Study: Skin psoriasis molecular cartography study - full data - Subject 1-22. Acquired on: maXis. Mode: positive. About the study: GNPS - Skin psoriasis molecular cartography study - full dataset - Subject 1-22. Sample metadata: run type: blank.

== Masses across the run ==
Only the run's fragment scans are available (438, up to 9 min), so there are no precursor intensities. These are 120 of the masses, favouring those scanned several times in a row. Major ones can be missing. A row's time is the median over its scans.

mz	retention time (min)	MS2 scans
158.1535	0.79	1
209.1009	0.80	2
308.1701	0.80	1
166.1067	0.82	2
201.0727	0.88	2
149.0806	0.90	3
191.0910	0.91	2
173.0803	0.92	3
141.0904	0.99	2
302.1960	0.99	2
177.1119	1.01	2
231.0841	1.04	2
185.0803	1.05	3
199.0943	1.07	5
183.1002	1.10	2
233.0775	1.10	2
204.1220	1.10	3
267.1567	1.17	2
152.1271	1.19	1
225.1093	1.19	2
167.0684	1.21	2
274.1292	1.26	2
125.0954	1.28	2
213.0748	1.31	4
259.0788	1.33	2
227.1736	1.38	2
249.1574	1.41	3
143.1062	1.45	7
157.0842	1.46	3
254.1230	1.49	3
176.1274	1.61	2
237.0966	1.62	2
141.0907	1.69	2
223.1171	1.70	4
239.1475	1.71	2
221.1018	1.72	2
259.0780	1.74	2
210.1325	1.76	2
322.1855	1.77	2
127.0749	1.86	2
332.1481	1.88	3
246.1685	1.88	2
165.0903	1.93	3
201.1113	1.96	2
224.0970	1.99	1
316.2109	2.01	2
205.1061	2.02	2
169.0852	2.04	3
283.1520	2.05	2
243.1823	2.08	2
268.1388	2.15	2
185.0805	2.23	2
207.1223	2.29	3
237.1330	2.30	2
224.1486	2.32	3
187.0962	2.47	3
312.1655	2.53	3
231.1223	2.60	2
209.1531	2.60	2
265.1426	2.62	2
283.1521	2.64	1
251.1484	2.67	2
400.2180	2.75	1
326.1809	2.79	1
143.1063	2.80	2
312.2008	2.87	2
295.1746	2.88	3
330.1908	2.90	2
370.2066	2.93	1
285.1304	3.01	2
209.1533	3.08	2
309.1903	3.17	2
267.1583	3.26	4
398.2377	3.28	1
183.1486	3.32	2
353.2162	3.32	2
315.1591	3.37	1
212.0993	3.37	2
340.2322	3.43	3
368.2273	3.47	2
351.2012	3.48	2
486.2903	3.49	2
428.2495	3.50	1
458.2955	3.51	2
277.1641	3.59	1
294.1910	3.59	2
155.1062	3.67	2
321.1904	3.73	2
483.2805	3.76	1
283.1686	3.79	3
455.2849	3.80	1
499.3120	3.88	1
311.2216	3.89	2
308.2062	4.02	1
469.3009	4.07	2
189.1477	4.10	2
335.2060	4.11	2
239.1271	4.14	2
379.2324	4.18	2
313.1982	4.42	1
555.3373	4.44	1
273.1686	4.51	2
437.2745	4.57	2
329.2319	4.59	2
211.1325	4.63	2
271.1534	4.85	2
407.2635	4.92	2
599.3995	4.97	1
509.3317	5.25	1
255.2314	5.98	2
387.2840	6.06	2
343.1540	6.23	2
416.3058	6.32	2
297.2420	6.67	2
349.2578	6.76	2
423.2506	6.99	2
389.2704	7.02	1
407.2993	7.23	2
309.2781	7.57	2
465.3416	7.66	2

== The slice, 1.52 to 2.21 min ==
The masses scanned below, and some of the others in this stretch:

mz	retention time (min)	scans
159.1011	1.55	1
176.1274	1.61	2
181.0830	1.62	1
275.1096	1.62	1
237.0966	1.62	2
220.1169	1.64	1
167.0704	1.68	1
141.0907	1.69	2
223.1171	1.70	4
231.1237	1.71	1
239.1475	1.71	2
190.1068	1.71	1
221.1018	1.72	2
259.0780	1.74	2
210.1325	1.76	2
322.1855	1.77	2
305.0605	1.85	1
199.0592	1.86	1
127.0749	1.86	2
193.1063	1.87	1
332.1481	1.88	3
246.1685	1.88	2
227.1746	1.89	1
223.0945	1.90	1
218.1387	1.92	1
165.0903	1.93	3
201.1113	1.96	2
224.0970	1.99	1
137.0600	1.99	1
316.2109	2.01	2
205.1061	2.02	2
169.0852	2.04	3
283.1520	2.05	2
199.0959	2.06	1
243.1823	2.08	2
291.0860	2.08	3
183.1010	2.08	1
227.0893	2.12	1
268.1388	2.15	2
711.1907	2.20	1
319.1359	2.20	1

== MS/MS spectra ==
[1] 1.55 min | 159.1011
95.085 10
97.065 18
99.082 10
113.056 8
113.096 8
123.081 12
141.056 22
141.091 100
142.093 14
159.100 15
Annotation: Ion C8H15O3+, likely [M+H]+ of C8H14O3; structure open. This scan alone may not settle the call.
Fragment ions: 95.085 C7H11+; 97.065 C6H9O+; 113.096 C7H13O+; 123.081 C8H11O+; 141.091 C8H13O2+; 159.100 C8H15O3+ precursor

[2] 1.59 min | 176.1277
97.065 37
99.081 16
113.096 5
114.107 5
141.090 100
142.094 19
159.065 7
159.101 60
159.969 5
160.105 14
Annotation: Appears at about the same time as scan 1, and together they fit one molecule, C8H14O3, as [M+H]+ there and [M+NH4]+ here. So this ion is probably C8H18NO3+.
Fragment ions: 97.065 C6H9O+; 99.081 C6H11O+; 113.096 C7H13O+; 141.090 C8H13O2+; 159.101 C8H15O3+

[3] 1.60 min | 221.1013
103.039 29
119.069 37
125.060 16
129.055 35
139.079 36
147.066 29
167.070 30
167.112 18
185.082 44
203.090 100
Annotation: Ion formula C9H17O6+; adduct and structure open.
Fragment ions: 103.039 C4H7O3+; 119.069 C5H11O3+; 125.060 C7H9O2+; 129.055 C6H9O3+; 167.070 C9H11O3+; 185.082 C9H13O4+; 203.090 C9H15O5+

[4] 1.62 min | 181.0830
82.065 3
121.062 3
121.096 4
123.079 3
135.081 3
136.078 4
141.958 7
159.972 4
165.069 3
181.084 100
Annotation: Comes out with scan 1, and the two masses fit one molecule, C8H14O3, as [M+H]+ there and [M+Na]+ here. That would make the ion C8H14NaO3+.

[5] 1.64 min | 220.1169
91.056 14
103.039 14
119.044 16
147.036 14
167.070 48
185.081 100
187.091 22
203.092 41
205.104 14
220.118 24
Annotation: Ion formula C9H18NO5+; adduct and structure open.
Fragment ions: 103.039 C4H7O3+; 167.070 C9H11O3+; 185.081 C9H13O4+; 203.092 C9H15O5+; 220.118 C9H18NO5+ precursor

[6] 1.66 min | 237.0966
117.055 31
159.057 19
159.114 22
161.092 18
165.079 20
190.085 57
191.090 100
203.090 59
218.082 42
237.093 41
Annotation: Losses from the precursor: CH2O2 to 191.090.

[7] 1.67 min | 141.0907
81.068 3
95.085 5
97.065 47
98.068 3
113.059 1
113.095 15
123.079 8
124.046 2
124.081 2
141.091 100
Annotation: Ion formula C8H13O2+; adduct and structure open.
Fragment ions: 95.085 C7H11+; 97.065 C6H9O+; 113.095 C7H13O+; 123.079 C8H11O+; 141.091 C8H13O2+ precursor

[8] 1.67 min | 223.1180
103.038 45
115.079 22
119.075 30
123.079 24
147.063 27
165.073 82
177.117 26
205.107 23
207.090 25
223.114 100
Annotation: Losses from the precursor: H2O to 205.107. Low-mass fragments fit 103.038 C4H7O3+.

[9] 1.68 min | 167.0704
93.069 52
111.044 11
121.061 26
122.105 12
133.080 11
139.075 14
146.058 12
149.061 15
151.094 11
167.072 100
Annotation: Losses from the precursor: H2O to 149.061, CO to 139.075, C2H2O3 to 93.069. Low-mass fragments fit 93.069 C7H9+.

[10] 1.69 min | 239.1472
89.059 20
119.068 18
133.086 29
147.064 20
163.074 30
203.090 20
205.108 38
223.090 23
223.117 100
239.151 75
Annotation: Low-mass fragments fit 89.059 C4H9O2+.

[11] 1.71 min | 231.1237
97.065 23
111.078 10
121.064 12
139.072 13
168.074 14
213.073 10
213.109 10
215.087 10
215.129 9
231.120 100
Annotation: Low-mass fragments fit 97.065 C6H9O+.

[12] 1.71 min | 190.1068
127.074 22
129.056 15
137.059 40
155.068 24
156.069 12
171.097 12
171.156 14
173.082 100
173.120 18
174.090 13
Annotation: Ion formula C8H16NO4+; adduct and structure open.

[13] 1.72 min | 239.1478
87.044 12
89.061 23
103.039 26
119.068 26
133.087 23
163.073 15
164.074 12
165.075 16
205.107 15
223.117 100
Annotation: Formula candidates: C10H23O6+ 0.33.

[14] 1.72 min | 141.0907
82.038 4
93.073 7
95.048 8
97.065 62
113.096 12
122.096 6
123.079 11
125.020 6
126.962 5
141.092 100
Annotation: Ion formula C8H13O2+; adduct and structure open. This scan alone may not settle the call.
Fragment ions: 95.048 C6H7O+; 97.065 C6H9O+; 113.096 C7H13O+; 123.079 C8H11O+; 141.092 C8H13O2+ precursor

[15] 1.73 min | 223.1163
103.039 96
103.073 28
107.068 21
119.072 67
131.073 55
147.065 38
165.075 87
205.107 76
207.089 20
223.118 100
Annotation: Best ion formula, uncertain: C9H19O6+. This scan alone may not settle the call.

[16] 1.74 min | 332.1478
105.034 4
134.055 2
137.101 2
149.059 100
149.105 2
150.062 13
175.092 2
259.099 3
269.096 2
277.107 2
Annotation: Tentatively Diethylene glycol dibenzoate, O=C(OCCOCCOC(=O)c1ccccc1)c1ccccc1 (C18H18O5, [M+NH4]+). Likely class: Benzene and substituted derivatives.
Ranked candidates for C18H18O5 [M+NH4]+: Diethylene glycol dibenzoate, O=C(OCCOCCOC(=O)c1ccccc1)c1ccccc1 (0.63); something else (0.37)
Fragment ions: 105.034 C7H5O+; 149.059 C9H9O2+

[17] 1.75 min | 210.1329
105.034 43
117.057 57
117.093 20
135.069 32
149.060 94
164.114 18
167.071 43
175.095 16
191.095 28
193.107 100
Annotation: Best ion formula, uncertain: C8H20NO5+. Some main peaks are unassigned, so the spectrum may be mixed.

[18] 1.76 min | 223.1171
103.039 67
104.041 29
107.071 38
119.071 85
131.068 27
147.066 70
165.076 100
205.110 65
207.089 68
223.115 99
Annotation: Formula candidates: C9H19O6+ 0.90. The first would be C9H18O6 as [M+H]+. Under C9H19O6+: peaks explained: 165.076 C6H13O5+, 147.066 C6H11O4+, 119.071 C5H11O3+, 107.071 C4H11O3+, 103.039 C4H7O3+.

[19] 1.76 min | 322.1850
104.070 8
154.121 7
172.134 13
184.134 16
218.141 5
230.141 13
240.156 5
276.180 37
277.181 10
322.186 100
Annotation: Best ion formula, uncertain: C14H28NO7+. The call may need more than this one scan.
Fragment ions: 104.070 C4H10NO2+; 154.121 C9H16NO+; 172.134 C9H18NO2+; 184.134 C10H18NO2+; 276.180 C13H26NO5+; 322.186 C14H28NO7+ precursor

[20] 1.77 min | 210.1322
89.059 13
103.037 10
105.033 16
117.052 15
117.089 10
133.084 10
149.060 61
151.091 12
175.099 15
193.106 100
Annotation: Best ion formula, uncertain: C8H20NO5+. The call may need more than this one scan.
Ranked candidates for C8H16O5 [M+NH4]+: 2-[2-[2-(2-hydroxyethoxy)ethoxy]ethoxy]acetaldehyde, O=CCOCCOCCOCCO (0.09); 1,4,7,10-tetraoxacyclododecan-2-ol, OC1COCCOCCOCCO1 (0.03); 2-[2-(2-hydroxyethoxy)ethoxy]ethyl acetate, CC(=O)OCCOCCOCCO (0.03); something else (0.85)
Fragment ions: 89.059 C4H9O2+; 105.033 C7H5O+; 193.106 C8H17O5+

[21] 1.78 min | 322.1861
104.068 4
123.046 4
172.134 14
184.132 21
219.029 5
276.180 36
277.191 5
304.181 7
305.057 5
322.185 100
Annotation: Best ion formula, uncertain: C14H28NO7+. The call may need more than this one scan.
Fragment ions: 172.134 C9H18NO2+; 184.132 C10H18NO2+; 276.180 C13H26NO5+; 322.185 C14H28NO7+ precursor

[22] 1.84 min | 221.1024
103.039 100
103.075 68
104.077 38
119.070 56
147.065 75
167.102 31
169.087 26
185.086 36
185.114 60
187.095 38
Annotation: Best ion formula, uncertain: C9H17O6+.

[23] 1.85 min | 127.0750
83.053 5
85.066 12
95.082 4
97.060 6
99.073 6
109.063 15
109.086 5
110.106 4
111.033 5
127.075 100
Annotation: Ion C7H11O2+, likely [M+H]+ of C7H10O2; structure open.

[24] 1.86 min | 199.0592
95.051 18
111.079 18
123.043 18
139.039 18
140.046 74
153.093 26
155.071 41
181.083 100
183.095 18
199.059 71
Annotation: Ion formula C9H11O5+; adduct and structure open.

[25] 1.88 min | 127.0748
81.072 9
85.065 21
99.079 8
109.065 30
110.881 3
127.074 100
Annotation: Ion formula C7H11O2+; adduct and structure open.
Fragment ions: 85.065 C5H9O+; 99.079 C6H11O+; 109.065 C7H9O+; 127.074 C7H11O2+ precursor

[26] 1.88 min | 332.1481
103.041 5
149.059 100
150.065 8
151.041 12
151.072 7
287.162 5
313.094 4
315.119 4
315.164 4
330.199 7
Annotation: Best ion formula, uncertain: C18H22NO5+.
Fragment ions: 149.059 C9H9O2+

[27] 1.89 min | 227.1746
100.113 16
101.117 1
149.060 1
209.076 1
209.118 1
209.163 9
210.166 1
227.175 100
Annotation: Ion formula C12H23N2O2+; adduct and structure open.
Fragment ions: 100.113 C6H14N+; 209.163 C12H21N2O+; 227.175 C12H23N2O2+ precursor

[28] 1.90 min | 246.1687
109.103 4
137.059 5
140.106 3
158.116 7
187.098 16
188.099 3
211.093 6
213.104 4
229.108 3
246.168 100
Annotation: Best ion formula, uncertain: C12H24NO4+. This scan alone may not settle the call.

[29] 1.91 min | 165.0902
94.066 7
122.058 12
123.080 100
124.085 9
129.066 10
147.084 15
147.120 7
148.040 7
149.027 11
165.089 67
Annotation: Ion C10H13O2+, likely [M+H]+ of C10H12O2; structure open.
Fragment ions: 123.080 C8H11O+; 165.089 C10H13O2+ precursor

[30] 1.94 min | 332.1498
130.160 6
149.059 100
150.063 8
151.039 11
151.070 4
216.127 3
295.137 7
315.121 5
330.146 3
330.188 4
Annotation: Ion formula C18H22NO5+; adduct and structure open.
Fragment ions: 149.059 C9H9O2+; 151.039 C8H7O3+; 315.121 C18H19O5+

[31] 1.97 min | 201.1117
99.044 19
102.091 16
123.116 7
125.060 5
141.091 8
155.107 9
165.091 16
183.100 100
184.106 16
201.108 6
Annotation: Ion formula C10H17O4+; adduct and structure open.
Fragment ions: 99.044 C5H7O2+; 123.116 C9H15+; 125.060 C7H9O2+; 141.091 C8H13O2+; 155.107 C9H15O2+; 165.091 C10H13O2+; 183.100 C10H15O3+

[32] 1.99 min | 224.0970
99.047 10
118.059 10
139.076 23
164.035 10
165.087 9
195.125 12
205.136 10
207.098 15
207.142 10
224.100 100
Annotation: Unknown.

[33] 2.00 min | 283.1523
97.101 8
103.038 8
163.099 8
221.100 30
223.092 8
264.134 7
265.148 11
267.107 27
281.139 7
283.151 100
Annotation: Best ion formula, uncertain: C15H23O5+. This scan alone may not settle the call.

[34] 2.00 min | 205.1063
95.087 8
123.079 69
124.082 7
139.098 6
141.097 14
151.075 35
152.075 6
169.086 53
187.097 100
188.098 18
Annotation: Ion C9H17O5+, likely [M+H]+ of C9H16O5; structure open.
Fragment ions: 123.079 C8H11O+; 151.075 C9H11O2+; 169.086 C9H13O3+; 187.097 C9H15O4+

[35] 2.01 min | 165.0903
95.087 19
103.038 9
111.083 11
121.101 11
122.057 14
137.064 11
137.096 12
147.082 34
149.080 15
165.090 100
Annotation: Ion C10H13O2+, likely [M+H]+ of C10H12O2; structure open.

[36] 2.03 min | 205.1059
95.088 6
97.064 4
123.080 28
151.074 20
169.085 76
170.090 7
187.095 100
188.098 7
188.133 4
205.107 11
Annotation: Ion C9H17O5+, likely [M+H]+ of C9H16O5; structure open.
Fragment ions: 97.064 C6H9O+; 123.080 C8H11O+; 151.074 C9H11O2+; 169.085 C9H13O3+; 187.095 C9H15O4+; 205.107 C9H17O5+ precursor

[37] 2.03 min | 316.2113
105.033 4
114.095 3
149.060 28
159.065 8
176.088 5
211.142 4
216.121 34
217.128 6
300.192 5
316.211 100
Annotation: Formula candidates: C16H30NO5+ 0.51. Under C16H30NO5+: fragments: 216.121 C10H18NO4+, 159.065 C7H11O4+, 149.060 C9H9O2+, 105.033 C7H5O+.

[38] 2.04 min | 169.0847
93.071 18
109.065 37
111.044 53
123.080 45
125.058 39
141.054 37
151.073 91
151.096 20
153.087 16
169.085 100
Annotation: Ion formula C9H13O3+; adduct and structure open. This scan alone may not settle the call.

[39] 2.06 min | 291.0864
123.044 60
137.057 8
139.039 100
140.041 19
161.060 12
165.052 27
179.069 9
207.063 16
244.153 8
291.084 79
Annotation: Ion formula C15H15O6+; adduct and structure open. This scan alone may not settle the call.
Ranked candidates for C15H14O6 [M+H]+: epicatechin, Oc1cc(O)c2c(c1)OC(c1ccc(O)c(O)c1)C(O)C2 (0.23); 3`,4,4`,5,7-Pentahydroxyflavan, Oc1cc(O)c2c(c1)OC(c1ccc(O)c(O)c1)CC2O (0.04); Oc1cc(C2Oc3cccc(O)c3CC2O)cc(O)c1O (0.04); something else (0.69)
Fragment ions: 123.044 C7H7O2+; 139.039 C7H7O3+; 161.060 C10H9O2+; 179.069 C10H11O3+; 207.063 C11H11O4+; 291.084 C15H15O6+ precursor

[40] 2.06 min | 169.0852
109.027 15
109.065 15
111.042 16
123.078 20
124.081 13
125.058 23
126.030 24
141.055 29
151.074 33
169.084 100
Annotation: Ion C9H13O3+, likely [M+H]+ of C9H12O3; structure open.

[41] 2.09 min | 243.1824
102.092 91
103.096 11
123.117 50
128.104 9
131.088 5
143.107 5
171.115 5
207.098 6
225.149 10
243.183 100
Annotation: Low-mass fragments fit 123.117 C9H15+.

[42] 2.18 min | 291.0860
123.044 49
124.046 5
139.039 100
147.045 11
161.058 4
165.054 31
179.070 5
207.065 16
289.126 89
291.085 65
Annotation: Likely epicatechin, Oc1cc(O)c2c(c1)OC(c1ccc(O)c(O)c1)C(O)C2 (C15H14O6, [M+H]+). Likely class: Flavonoids.
Ranked candidates for C15H14O6 [M+H]+: epicatechin, Oc1cc(O)c2c(c1)OC(c1ccc(O)c(O)c1)C(O)C2 (0.80); something else (0.20)
Fragment ions: 123.044 C7H7O2+; 139.039 C7H7O3+; 147.045 C9H7O2+; 165.054 C9H9O3+; 179.070 C10H11O3+; 207.065 C11H11O4+; 291.085 C15H15O6+ precursor

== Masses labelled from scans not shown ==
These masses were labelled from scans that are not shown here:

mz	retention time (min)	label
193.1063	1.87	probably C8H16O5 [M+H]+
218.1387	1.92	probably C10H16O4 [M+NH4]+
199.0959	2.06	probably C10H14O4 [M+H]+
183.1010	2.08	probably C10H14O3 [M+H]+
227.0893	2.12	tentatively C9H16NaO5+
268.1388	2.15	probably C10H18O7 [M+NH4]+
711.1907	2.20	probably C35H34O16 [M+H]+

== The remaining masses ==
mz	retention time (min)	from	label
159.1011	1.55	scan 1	probably C8H14O3 [M+H]+
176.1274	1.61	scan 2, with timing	probably [M+NH4]+ of the molecule that gives 159.1011 (C8H14O3)
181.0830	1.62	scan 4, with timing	probably [M+Na]+ of the molecule that gives 159.1011 (C8H14O3)
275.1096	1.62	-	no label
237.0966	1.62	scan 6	no label
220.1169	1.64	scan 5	C9H18NO5+
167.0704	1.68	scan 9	no label
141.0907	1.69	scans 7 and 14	C8H13O2+
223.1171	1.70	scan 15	tentatively C9H19O6+
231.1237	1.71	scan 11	no label
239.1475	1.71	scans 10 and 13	no label
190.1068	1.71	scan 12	probably C8H16NO4+
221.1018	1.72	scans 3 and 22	C9H17O6+
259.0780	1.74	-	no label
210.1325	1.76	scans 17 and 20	tentatively C8H20NO5+ (the spectrum may be mixed)
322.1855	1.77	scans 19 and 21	tentatively C14H28NO7+
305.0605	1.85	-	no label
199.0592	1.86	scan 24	probably C9H11O5+
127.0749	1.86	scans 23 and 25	probably C7H10O2 [M+H]+
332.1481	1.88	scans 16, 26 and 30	tentatively Diethylene glycol dibenzoate, C18H18O5 [M+NH4]+, usually a lab contaminant
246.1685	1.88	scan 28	tentatively C12H24NO4+
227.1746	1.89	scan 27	C12H23N2O2+
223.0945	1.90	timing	probably [M+Na]+ of the molecule that gives 218.1387 (C10H16O4)
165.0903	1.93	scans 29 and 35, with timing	probably [M+H-2H2O]+ of the molecule that gives 218.1387 (C10H16O4)
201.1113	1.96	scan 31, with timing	probably [M+H]+ of the molecule that gives 218.1387 (C10H16O4)
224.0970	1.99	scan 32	no label
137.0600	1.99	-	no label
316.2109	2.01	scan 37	no label
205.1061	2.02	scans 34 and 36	probably C9H16O5 [M+H]+
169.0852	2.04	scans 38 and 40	probably C9H12O3 [M+H]+
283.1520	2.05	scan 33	tentatively C15H23O5+
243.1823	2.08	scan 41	no label
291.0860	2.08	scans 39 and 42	likely epicatechin, C15H14O6 [M+H]+
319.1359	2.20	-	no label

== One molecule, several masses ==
- At 1.55 min, 3 masses probably come from one molecule, C8H14O3: 159.1011 [M+H]+, 181.0830 [M+Na]+ and 176.1274 [M+NH4]+.
- At 1.92 min, 4 masses probably come from one molecule, C10H16O4: 218.1387 [M+NH4]+, 201.1113 [M+H]+, 223.0945 [M+Na]+ and 165.0903 [M+H-2H2O]+.